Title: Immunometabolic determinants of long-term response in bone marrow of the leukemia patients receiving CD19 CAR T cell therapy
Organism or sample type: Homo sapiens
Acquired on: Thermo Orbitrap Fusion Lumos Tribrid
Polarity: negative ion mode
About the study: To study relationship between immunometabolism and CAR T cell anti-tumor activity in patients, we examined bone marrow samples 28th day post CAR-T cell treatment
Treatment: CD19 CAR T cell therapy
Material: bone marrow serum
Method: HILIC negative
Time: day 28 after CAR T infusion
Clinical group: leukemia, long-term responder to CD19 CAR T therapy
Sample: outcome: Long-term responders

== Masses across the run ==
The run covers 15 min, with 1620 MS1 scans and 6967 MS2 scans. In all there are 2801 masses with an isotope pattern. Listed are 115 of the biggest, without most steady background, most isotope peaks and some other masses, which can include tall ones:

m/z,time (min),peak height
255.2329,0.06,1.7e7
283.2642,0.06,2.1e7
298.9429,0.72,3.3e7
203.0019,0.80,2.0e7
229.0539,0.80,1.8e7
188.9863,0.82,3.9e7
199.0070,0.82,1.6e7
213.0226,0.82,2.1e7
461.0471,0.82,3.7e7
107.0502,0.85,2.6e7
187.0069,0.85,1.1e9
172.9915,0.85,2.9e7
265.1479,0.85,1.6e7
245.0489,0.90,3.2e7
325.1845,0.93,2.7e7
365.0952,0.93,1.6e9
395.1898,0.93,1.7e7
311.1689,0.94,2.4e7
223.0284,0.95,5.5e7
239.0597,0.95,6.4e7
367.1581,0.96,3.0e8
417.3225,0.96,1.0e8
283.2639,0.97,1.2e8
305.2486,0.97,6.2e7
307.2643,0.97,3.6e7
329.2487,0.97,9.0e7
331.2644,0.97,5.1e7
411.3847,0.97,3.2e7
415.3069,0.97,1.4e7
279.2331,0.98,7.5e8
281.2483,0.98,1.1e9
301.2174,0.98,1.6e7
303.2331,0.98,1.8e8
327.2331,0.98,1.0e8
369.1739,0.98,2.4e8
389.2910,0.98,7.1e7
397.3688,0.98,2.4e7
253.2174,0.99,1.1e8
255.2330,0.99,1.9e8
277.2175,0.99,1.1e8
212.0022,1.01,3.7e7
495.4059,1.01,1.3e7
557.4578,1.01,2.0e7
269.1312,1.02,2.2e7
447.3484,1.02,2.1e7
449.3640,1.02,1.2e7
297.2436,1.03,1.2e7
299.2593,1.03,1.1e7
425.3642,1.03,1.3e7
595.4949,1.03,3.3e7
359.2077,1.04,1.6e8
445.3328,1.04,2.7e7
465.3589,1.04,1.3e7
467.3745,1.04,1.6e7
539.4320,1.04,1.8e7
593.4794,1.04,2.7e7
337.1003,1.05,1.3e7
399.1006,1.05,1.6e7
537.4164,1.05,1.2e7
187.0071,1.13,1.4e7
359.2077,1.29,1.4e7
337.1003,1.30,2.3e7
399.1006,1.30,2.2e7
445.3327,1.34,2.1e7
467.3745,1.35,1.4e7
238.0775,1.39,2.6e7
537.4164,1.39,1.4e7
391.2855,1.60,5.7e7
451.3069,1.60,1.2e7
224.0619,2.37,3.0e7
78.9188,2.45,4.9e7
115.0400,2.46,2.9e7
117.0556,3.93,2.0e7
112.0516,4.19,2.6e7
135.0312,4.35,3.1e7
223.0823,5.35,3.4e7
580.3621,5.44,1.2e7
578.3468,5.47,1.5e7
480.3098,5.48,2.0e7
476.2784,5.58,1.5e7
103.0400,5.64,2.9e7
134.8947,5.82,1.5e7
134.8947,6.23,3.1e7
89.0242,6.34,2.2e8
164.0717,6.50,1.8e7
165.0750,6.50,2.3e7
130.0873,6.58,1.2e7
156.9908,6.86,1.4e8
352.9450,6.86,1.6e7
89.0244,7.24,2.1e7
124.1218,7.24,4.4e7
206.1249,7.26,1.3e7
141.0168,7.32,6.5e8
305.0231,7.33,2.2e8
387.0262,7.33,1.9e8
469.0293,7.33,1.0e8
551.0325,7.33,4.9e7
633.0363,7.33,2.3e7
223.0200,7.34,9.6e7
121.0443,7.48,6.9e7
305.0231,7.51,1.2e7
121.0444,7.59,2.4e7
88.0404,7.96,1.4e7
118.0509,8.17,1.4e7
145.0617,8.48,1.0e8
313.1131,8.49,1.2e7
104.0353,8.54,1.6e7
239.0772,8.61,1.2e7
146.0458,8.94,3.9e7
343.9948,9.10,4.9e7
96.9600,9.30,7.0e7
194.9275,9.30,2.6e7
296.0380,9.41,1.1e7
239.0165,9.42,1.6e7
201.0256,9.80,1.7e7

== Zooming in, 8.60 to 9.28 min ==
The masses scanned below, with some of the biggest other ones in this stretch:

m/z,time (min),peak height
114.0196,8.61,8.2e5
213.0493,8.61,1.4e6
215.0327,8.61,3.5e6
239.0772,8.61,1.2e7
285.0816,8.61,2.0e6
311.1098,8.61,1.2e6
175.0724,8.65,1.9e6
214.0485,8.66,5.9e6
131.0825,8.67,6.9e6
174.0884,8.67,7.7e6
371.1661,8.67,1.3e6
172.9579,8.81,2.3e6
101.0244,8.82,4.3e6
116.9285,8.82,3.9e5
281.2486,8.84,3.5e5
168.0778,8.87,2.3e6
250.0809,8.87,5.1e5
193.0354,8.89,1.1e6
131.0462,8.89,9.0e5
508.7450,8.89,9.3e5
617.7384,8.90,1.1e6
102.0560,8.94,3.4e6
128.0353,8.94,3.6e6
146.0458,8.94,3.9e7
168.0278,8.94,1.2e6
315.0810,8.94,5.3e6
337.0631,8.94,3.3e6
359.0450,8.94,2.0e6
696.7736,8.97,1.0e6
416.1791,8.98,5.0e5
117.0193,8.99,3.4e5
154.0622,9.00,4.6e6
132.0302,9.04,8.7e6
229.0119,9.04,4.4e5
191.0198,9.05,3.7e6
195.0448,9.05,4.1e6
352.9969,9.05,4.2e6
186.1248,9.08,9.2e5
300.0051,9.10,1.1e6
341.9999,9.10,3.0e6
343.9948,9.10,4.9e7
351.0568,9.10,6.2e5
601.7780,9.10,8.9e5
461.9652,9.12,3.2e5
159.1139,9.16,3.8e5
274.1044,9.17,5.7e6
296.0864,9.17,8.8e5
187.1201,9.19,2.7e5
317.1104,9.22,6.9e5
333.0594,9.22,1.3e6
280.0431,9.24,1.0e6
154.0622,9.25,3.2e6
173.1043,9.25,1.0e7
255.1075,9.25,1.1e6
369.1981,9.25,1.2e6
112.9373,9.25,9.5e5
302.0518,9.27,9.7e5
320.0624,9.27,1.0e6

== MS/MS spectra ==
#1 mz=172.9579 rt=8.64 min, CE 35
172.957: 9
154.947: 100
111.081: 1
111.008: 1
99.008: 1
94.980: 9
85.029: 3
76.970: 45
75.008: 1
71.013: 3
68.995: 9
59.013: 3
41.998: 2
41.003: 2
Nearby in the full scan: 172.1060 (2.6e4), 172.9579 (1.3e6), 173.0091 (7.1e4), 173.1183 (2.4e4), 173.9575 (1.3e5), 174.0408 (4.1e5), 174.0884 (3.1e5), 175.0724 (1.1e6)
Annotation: Likely inorganic or metal-containing ion. Confidence 0.80.

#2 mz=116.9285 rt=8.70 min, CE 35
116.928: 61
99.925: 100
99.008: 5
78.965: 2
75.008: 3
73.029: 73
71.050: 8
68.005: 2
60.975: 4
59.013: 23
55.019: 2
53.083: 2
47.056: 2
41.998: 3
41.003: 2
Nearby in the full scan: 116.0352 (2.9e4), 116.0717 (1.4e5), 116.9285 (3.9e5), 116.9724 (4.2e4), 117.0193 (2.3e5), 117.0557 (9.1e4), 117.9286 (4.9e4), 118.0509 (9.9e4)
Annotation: Unassigned. The spectrum may be mixed.

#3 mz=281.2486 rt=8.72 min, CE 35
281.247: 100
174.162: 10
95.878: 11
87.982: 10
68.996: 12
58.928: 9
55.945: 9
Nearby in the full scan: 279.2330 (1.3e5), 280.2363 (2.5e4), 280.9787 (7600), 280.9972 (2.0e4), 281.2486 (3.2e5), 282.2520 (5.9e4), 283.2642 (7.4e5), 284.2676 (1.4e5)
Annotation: Ion formula probably C18H33O2-.

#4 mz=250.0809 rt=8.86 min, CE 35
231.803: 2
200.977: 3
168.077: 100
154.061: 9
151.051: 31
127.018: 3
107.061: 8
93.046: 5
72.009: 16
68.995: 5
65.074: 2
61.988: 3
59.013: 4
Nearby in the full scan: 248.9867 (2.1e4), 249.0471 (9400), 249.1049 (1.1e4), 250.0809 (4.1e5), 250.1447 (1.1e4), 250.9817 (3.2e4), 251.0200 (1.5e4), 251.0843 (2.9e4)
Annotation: Fragments with one fitting formula: 168.077 C7H10N3O2-, 154.061 C6H8N3O2-, 107.061 C6H7N2-, 72.009 C2H2NO2-.

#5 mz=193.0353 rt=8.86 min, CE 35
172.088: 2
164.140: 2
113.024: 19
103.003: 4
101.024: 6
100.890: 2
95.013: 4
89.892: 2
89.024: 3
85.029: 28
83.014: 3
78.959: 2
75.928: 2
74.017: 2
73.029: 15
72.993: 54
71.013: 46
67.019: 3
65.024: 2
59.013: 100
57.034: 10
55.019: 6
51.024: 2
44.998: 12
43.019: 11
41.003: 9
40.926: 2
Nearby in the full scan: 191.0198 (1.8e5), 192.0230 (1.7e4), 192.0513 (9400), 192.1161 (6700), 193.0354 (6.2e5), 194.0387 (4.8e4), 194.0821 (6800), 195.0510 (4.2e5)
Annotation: Tentative: 2,3,4,5-tetrahydroxy-6-oxohexanoic acid (C6H10O7, [M-H]-), O=CC(O)C(O)C(O)C(O)C(=O)O, or a close isomer. The spectrum does not separate it from Glucuronic acid (O=C(O)C1OC(O)C(O)C(O)C1O).
Peak formulas, by exact mass:
- 41.003 = C2HO-
- 43.019 = C2H3O-
- 44.998 = CHO2-
- 51.024 = C4H3-
- 55.019 = C3H3O-
- 57.034 = C3H5O-
- 59.013 = C2H3O2-
- 71.013 = C3H3O2-
- 72.993 = C2HO3-
- 73.029 = C3H5O2-
- 83.014 = C4H3O2-
- 85.029 = C4H5O2-
- 89.024 = C3H5O3-
- 95.013 = C5H3O2-
- 101.024 = C4H5O3- (C2H4O4 lost)
- 103.003 = C3H3O4- (C3H6O3 lost)
- 113.024 = C5H5O3- (CH4O4 lost)

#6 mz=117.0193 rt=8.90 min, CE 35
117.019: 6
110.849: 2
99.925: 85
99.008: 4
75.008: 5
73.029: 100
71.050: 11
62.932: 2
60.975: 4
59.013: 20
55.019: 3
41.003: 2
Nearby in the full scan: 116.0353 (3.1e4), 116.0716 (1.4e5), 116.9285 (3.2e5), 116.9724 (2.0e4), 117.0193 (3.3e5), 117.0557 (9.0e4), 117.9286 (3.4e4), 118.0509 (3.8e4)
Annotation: Ion formula C4H5O4-; adduct and structure open. Confidence 1.00.
Peak formulas, by exact mass:
- 59.013 = C2H3O2- (C2H2O2 lost)
- 73.029 = C3H5O2- (CO2 lost)
- 75.008 = C2H3O3- (C2H2O lost)
- 117.019 = C4H5O4- (precursor)

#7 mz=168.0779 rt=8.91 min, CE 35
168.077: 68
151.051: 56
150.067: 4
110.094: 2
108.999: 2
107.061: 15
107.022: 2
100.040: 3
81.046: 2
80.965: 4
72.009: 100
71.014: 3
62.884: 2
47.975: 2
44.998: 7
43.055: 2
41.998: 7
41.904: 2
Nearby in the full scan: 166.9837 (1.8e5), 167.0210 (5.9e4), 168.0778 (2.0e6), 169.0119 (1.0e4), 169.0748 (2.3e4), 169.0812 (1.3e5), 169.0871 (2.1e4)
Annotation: Ion formula C7H10N3O2-; adduct and structure open. Confidence 1.00.
Peak formulas, by exact mass:
- 41.998 = CNO-
- 44.998 = CHO2-
- 72.009 = C2H2NO2- (C5H8N2 lost)
- 107.061 = C6H7N2- (CH3NO2 lost)
- 150.067 = C7H8N3O- (H2O lost)
- 151.051 = C7H7N2O2- (NH3 lost)
- 168.077 = C7H10N3O2- (precursor)

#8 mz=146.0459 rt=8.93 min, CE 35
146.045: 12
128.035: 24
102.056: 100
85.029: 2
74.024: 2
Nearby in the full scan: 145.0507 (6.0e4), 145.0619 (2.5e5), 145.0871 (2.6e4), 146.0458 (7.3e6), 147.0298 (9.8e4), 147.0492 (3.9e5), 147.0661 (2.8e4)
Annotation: Likely glutamic acid, NC(CCC(=O)O)C(=O)O (C5H9NO4, [M-H]-). Confidence 0.79.
Ranked candidates for C5H9NO4 [M-H]-:
- glutamic acid, NC(CCC(=O)O)C(=O)O 0.79
- not listed 0.21
Peak formulas, by exact mass:
- 102.056 = C4H8NO2- (CO2 lost)
- 128.035 = C5H6NO3- (H2O lost)
- 146.045 = C5H8NO4- (precursor)

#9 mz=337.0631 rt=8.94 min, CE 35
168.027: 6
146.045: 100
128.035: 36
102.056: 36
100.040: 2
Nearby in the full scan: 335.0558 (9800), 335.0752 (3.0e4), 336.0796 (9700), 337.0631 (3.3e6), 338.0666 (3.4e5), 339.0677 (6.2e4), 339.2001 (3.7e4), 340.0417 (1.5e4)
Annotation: Tentative formulas, best first: C18H10FN2O4- 0.23; C9H13N4O10- 0.13. Fragments with one fitting formula: 146.045 C5H8NO4-, 128.035 C5H6NO3-, 102.056 C4H8NO2-.

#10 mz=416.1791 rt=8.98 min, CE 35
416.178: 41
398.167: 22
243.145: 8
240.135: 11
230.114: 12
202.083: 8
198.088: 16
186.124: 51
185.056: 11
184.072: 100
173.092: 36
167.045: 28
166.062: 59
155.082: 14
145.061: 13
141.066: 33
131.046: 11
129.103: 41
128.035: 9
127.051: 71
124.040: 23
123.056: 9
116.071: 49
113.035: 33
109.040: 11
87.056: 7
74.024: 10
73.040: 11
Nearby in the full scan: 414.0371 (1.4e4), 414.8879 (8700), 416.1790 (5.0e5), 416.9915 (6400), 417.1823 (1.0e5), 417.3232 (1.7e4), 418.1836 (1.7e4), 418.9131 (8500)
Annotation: Likely formula C16H27N5O8 ([M-H]-, ion C16H26N5O8-). Confidence 0.99.
Ranked candidates for C16H27N5O8 [M-H]-:
- CC(C)C(NC(=O)CNC(=O)CNC(=O)CNC(=O)C(N)CCC(=O)O)C(=O)O (in silico) 0.14
- not listed 0.86
Peak formulas, by exact mass:
- 73.040 = C2H5N2O-
- 74.024 = C2H4NO2-
- 87.056 = C3H7N2O-
- 109.040 = C5H5N2O-
- 113.035 = C4H5N2O2-
- 116.071 = C5H10NO2-
- 123.056 = C6H7N2O-
- 124.040 = C6H6NO2-
- 127.051 = C5H7N2O2-
- 128.035 = C5H6NO3-
- 129.103 = C6H13N2O-
- 131.046 = C4H7N2O3-
- 141.066 = C6H9N2O2-
- 145.061 = C5H9N2O3-
- 155.082 = C7H11N2O2-
- 166.062 = C7H8N3O2-
- 167.045 = C7H7N2O3-
- 173.092 = C7H13N2O3-
- 184.072 = C7H10N3O3-
- 185.056 = C7H9N2O4-
- 186.124 = C8H16N3O2-
- 198.088 = C8H12N3O3-
- 202.083 = C7H12N3O4-
- 230.114 = C9H16N3O4-
- 240.135 = C11H18N3O3-
- 243.145 = C10H19N4O3-
- 398.167 = C16H24N5O7- (H2O lost)
- 416.178 = C16H26N5O8- (precursor)

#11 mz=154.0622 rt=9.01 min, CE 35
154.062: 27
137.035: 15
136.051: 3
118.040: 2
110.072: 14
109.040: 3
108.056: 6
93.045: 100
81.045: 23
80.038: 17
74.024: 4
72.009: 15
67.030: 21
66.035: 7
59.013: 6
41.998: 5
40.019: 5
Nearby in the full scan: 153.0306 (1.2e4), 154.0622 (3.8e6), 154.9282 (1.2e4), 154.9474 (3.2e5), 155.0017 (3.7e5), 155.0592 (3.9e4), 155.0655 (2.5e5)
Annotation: Level 2: histidine | C6H9N3O2 | [M-H]- | NC(Cc1cnc[nH]1)C(=O)O A positional isomer or stereoisomer could give the same spectrum.
Peak formulas, by exact mass:
- 66.035 = C4H4N- (C2H4N2O2 lost)
- 67.030 = C3H3N2- (C3H5NO2 lost)
- 72.009 = C2H2NO2- (C4H6N2 lost)
- 74.024 = C2H4NO2- glycinate
- 80.038 = C4H4N2-•
- 81.045 = C4H5N2- (C2H3NO2 lost)
- 93.045 = C5H5N2- (CH3NO2 lost)
- 108.056 = C5H6N3- (CH2O2 lost)
- 109.040 = C5H5N2O- (CH3NO lost)
- 110.072 = C5H8N3- (CO2 lost)
- 118.040 = C6H4N3- (2 H2O lost)
- 136.051 = C6H6N3O- (H2O lost)
- 137.035 = C6H5N2O2- (NH3 lost)
- 154.062 = C6H8N3O2- (precursor)

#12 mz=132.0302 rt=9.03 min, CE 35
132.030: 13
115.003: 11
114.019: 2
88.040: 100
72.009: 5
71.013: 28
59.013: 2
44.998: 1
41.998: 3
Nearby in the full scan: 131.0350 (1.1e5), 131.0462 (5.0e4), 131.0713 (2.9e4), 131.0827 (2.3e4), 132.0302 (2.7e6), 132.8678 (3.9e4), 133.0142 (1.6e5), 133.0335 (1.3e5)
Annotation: [M-H]- of C4H7NO4: Aspartic acid, NC(CC(=O)O)C(=O)O. Confidence 0.97.
Ranked candidates for C4H7NO4 [M-H]-:
- Aspartic acid, NC(CC(=O)O)C(=O)O 0.97
- not listed 0.03
Peak formulas, by exact mass:
- 71.013 = C3H3O2- (CH3NO2 lost)
- 72.009 = C2H2NO2- (C2H4O2 lost)
- 88.040 = C3H6NO2- (CO2 lost)
- 115.003 = C4H3O4- (NH3 lost)
- 132.030 = C4H6NO4- (precursor)

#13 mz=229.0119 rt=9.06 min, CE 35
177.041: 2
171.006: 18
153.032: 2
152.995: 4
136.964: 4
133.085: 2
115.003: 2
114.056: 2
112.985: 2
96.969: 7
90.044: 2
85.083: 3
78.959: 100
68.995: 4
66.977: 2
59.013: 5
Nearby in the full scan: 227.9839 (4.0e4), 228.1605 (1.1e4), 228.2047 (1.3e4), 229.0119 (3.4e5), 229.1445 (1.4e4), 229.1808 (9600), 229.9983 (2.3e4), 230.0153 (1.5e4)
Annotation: Likely formula C5H11O8P ([M-H]-, ion C5H10O8P-). Confidence 0.94.
Ranked candidates for C5H11O8P [M-H]-:
- Ribose-5-phosphate, O=CC(O)C(O)C(O)COP(=O)(O)O 0.17
- O=C(CO)OC(CO)COP(=O)(O)O (in silico) 0.05
- Ribose 5-phosphate, O=P(O)(O)OCC1OC(O)C(O)C1O 0.04
- not listed 0.74
Peak formulas, by exact mass:
- 59.013 = C2H3O2-
- 78.959 = O3P-
- 96.969 = H2O4P-
- 136.964 = C2H2O5P- (C3H8O3 lost)
- 171.006 = C3H8O6P- (C2H2O2 lost)

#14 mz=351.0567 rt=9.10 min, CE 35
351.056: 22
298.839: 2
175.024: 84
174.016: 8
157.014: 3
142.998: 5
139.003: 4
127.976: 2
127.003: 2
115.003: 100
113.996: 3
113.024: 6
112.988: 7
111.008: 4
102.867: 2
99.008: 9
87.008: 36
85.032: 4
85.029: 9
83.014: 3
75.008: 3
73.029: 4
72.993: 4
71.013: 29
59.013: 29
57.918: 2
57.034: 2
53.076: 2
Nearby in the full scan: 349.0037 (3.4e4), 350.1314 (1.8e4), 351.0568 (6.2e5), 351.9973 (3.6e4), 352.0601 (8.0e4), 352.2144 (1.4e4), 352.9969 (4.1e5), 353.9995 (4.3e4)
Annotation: Ion formula C12H15O12-; adduct and structure open. Confidence 1.00.
Peak formulas, by exact mass:
- 59.013 = C2H3O2-
- 71.013 = C3H3O2-
- 72.993 = C2HO3-
- 73.029 = C3H5O2-
- 85.029 = C4H5O2-
- 87.008 = C3H3O3-
- 99.008 = C4H3O3-
- 111.008 = C5H3O3-
- 112.988 = C4HO4-
- 113.024 = C5H5O3-
- 115.003 = C4H3O4-
- 142.998 = C5H3O5-
- 175.024 = C6H7O6-
- 351.056 = C12H15O12- (precursor)

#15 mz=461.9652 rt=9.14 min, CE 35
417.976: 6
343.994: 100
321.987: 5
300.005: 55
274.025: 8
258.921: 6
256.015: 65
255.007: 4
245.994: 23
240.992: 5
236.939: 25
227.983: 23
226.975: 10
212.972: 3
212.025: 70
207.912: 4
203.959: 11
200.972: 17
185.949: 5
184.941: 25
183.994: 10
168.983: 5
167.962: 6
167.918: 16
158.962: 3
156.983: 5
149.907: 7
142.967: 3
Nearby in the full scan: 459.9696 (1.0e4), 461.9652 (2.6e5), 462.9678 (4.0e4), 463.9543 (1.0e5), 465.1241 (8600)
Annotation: Tentative formulas, best first: C14H9ClN3O11S- 0.09.

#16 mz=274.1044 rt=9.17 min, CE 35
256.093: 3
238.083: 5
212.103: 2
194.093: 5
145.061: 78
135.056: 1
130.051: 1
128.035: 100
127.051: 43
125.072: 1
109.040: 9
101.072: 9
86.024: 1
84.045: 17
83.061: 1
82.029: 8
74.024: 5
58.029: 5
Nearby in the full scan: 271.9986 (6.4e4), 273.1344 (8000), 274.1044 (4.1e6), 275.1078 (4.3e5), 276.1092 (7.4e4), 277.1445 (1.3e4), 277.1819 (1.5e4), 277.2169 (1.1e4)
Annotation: Ion formula C10H16N3O6-; adduct and structure open. Confidence 1.00.
Peak formulas, by exact mass:
- 58.029 = C2H4NO-
- 74.024 = C2H4NO2-
- 82.029 = C4H4NO-
- 84.045 = C4H6NO-
- 101.072 = C4H9N2O-
- 109.040 = C5H5N2O-
- 127.051 = C5H7N2O2-
- 128.035 = C5H6NO3-
- 145.061 = C5H9N2O3-
- 194.093 = C9H12N3O2- (CH4O4 lost)
- 238.083 = C10H12N3O4- (2 H2O lost)

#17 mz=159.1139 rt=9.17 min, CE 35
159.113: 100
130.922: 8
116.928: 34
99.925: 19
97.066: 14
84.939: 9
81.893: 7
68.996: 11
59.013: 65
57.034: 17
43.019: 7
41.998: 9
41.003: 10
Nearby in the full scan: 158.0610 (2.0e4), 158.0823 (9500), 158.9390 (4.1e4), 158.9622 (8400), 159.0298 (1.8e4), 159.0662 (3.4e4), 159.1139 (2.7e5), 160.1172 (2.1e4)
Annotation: Likely formula C7H16N2O2 ([M-H]-, ion C7H15N2O2-). Confidence 0.95.
Peak formulas, by exact mass:
- 41.003 = C2HO-
- 41.998 = CNO-
- 43.019 = C2H3O-
- 57.034 = C3H5O-
- 59.013 = C2H3O2-
- 97.066 = C6H9O- (CH6N2O lost)
- 159.113 = C7H15N2O2- (precursor)

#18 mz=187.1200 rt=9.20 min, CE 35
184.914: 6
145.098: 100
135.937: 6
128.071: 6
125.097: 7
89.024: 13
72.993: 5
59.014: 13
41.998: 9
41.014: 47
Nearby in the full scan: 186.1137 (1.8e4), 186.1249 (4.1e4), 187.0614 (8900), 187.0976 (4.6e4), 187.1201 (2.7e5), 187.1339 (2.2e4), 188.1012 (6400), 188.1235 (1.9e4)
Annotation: Tentative formulas, best first: C7H15N4O2- 0.85. If right, neutral C7H16N4O2, [M-H]-. Assuming C7H15N4O2-: fragment formulas: 145.098 C6H13N2O2-, 128.071 C6H10NO2-, 59.014 C2H3O2-, 41.998 CNO-.

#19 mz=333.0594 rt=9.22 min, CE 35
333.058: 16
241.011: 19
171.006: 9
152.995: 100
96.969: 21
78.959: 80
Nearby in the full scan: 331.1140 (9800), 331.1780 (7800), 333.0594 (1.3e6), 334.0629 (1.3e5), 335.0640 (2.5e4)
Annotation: Likely formula C9H19O11P ([M-H]-, ion C9H18O11P-). Confidence 0.99.
Ranked candidates for C9H19O11P [M-H]-:
- Glycerylphosphoinositol, O=P(O)(OCC(O)CO)OC1C(O)C(O)C(O)C(O)C1O 0.49
- O=P(O)(OCC(O)CO)OC1OC(CO)C(O)C(O)C1O 0.07
- O=P(O)(OC(CO)CO)OC1C(O)C(O)C(O)C(O)C1O (in silico) 0.03
- not listed 0.41
Peak formulas, by exact mass:
- 78.959 = O3P-
- 96.969 = H2O4P-
- 152.995 = C3H6O5P-
- 171.006 = C3H8O6P-
- 241.011 = C6H10O8P- (C3H8O3 lost)
- 333.058 = C9H18O11P- (precursor)

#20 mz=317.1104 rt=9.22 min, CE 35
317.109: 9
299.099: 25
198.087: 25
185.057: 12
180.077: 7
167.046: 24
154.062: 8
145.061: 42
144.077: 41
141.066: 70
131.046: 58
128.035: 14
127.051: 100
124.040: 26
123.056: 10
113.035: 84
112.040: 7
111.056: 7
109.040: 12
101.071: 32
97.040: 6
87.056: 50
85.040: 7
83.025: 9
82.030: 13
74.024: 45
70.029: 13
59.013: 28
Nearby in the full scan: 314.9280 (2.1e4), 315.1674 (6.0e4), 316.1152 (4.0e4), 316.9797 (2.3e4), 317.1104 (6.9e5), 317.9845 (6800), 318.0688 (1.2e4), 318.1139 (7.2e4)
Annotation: Likely formula C11H18N4O7 ([M-H]-, ion C11H17N4O7-). Confidence 1.00.
Ranked candidates for C11H18N4O7 [M-H]-:
- NC(CCC(=O)O)C(=O)NCC(=O)NCC(=O)NCC(=O)O (in silico) 0.15
- not listed 0.85
Peak formulas, by exact mass:
- 59.013 = C2H3O2-
- 70.029 = C3H4NO-
- 74.024 = C2H4NO2-
- 82.030 = C4H4NO-
- 83.025 = C3H3N2O-
- 85.040 = C3H5N2O-
- 87.056 = C3H7N2O-
- 97.040 = C4H5N2O-
- 101.071 = C4H9N2O-
- 109.040 = C5H5N2O-
- 111.056 = C5H7N2O-
- 112.040 = C5H6NO2-
- 113.035 = C4H5N2O2-
- 123.056 = C6H7N2O-
- 124.040 = C6H6NO2-
- 127.051 = C5H7N2O2-
- 128.035 = C5H6NO3-
- 131.046 = C4H7N2O3-
- 141.066 = C6H9N2O2-
- 144.077 = C5H10N3O2-
- 145.061 = C5H9N2O3-
- 154.062 = C6H8N3O2-
- 167.046 = C7H7N2O3-
- 180.077 = C8H10N3O2-
- 185.057 = C7H9N2O4-
- 198.087 = C8H12N3O3-
- 299.099 = C11H15N4O6- (H2O lost)
- 317.109 = C11H17N4O7- (precursor)

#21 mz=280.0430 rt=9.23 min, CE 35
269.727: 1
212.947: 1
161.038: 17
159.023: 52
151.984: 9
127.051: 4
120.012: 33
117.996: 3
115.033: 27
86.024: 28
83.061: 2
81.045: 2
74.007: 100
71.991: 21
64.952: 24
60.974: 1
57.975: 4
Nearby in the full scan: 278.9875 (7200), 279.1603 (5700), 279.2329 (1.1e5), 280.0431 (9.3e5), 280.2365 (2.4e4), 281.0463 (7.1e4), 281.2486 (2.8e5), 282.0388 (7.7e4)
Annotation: Ion formula C8H14N3O4S2-; adduct and structure open. Confidence 1.00.
Peak formulas, by exact mass:
- 57.975 = CNS-
- 64.952 = HS2-
- 71.991 = C2H2NS-
- 74.007 = C2H4NS-
- 86.024 = C3H4NO2-
- 115.033 = C4H7N2S-
- 120.012 = C3H6NO2S-
- 127.051 = C5H7N2O2-
- 151.984 = C3H6NO2S2-
- 159.023 = C5H7N2O2S-
- 161.038 = C5H9N2O2S-

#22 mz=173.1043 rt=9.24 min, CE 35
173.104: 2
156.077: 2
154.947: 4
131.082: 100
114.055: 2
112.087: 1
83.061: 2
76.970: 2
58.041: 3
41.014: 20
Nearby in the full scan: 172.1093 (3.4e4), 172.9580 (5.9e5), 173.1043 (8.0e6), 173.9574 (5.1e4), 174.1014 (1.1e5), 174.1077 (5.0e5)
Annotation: Ion formula C6H13N4O2-; adduct and structure open. Confidence 1.00.
Peak formulas, by exact mass:
- 131.082 = C5H11N2O2- (CH2N2 lost)
- 173.104 = C6H13N4O2- (precursor)

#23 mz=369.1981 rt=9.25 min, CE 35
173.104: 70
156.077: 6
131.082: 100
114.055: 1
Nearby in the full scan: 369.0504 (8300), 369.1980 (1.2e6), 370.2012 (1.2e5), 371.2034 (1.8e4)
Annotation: Appears at about the same time as scan 22, and together they fit one molecule, C6H14N4O2, as [M-H]- there and [2M+Na-2H]- here. So this ion is probably C12H26N8NaO4-.
Peak formulas, by exact mass:
- 131.082 = C5H11N2O2-
- 156.077 = C6H10N3O2-
- 173.104 = C6H13N4O2-

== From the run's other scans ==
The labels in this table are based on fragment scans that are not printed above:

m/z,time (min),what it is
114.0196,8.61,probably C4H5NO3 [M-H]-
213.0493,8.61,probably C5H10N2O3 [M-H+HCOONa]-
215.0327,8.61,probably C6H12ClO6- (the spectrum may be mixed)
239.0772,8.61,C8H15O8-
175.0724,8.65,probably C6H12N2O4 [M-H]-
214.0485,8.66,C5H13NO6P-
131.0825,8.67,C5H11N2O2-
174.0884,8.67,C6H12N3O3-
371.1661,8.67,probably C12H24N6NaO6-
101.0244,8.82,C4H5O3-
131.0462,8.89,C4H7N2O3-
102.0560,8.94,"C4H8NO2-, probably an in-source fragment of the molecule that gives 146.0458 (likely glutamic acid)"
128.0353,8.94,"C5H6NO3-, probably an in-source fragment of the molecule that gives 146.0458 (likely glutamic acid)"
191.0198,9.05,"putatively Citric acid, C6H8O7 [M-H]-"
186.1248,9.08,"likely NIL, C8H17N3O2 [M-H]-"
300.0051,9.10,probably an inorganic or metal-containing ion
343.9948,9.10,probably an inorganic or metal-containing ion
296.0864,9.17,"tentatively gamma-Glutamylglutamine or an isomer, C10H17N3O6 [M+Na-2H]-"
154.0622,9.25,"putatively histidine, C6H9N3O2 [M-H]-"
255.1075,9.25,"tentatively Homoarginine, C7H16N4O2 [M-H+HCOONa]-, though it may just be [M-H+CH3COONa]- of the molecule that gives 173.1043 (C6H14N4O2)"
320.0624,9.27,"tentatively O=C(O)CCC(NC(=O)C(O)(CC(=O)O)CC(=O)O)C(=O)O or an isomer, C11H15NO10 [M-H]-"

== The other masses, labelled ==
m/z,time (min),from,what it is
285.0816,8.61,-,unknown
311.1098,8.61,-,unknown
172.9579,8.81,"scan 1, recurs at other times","probably an inorganic or metal-containing ion (perhaps background, or a peak's tail)"
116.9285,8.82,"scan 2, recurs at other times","unknown (perhaps background, or a peak's tail)"
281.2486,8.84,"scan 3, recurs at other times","tentatively C18H33O2- (perhaps background, or a peak's tail)"
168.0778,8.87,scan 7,C7H10N3O2-
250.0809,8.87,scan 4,unknown
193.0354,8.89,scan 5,"tentatively 2,3,4,5-tetrahydroxy-6-oxohexanoic acid or an isomer, C6H10O7 [M-H]-"
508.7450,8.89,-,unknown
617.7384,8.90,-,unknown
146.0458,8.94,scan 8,"likely glutamic acid, C5H9NO4 [M-H]-"
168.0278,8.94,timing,probably [M+Na-2H]- of the molecule that gives 146.0458 (likely glutamic acid)
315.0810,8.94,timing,probably [2M+Na-2H]- of the molecule that gives 146.0458 (likely glutamic acid)
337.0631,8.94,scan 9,unknown
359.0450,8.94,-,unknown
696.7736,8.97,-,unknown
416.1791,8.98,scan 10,probably C16H27N5O8 [M-H]-
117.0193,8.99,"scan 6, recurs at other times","C4H5O4- (perhaps background, or a peak's tail)"
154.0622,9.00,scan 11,"putatively histidine, C6H9N3O2 [M-H]-"
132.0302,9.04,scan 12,"Aspartic acid, C4H7NO4 [M-H]-"
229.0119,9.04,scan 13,probably C5H11O8P [M-H]-
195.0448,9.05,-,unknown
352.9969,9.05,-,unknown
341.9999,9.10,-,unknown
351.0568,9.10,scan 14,C12H15O12-
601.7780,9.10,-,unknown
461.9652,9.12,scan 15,unknown
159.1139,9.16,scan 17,probably C7H16N2O2 [M-H]-
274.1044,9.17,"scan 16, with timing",probably [M-H]- of the molecule that gives 296.0864 (tentatively gamma-Glutamylglutamine or an isomer)
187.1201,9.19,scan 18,unknown
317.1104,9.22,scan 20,probably C11H18N4O7 [M-H]-
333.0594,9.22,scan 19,probably C9H19O11P [M-H]-
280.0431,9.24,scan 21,C8H14N3O4S2-
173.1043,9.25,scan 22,"C6H13N4O2-, which with 369.1981 fits [M-H]- of C6H14N4O2"
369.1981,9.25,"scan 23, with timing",probably [2M+Na-2H]- of the molecule that gives 173.1043 (C6H14N4O2)
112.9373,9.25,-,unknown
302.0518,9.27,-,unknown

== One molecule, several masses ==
- At 8.94 min, 5 masses probably come from one molecule, likely glutamic acid (C5H9NO4): 146.0458 [M-H]-, 168.0278 [M+Na-2H]-, 315.0810 [2M+Na-2H]-, 102.0560 fragment and 128.0353 fragment.
- At 9.17 min, 2 masses probably come from one molecule, tentatively gamma-Glutamylglutamine or an isomer (C10H17N3O6): 296.0864 [M+Na-2H]- and 274.1044 [M-H]-.
- At 9.25 min, 2 masses probably come from one molecule, C6H14N4O2: 173.1043 [M-H]- and 369.1981 [2M+Na-2H]-.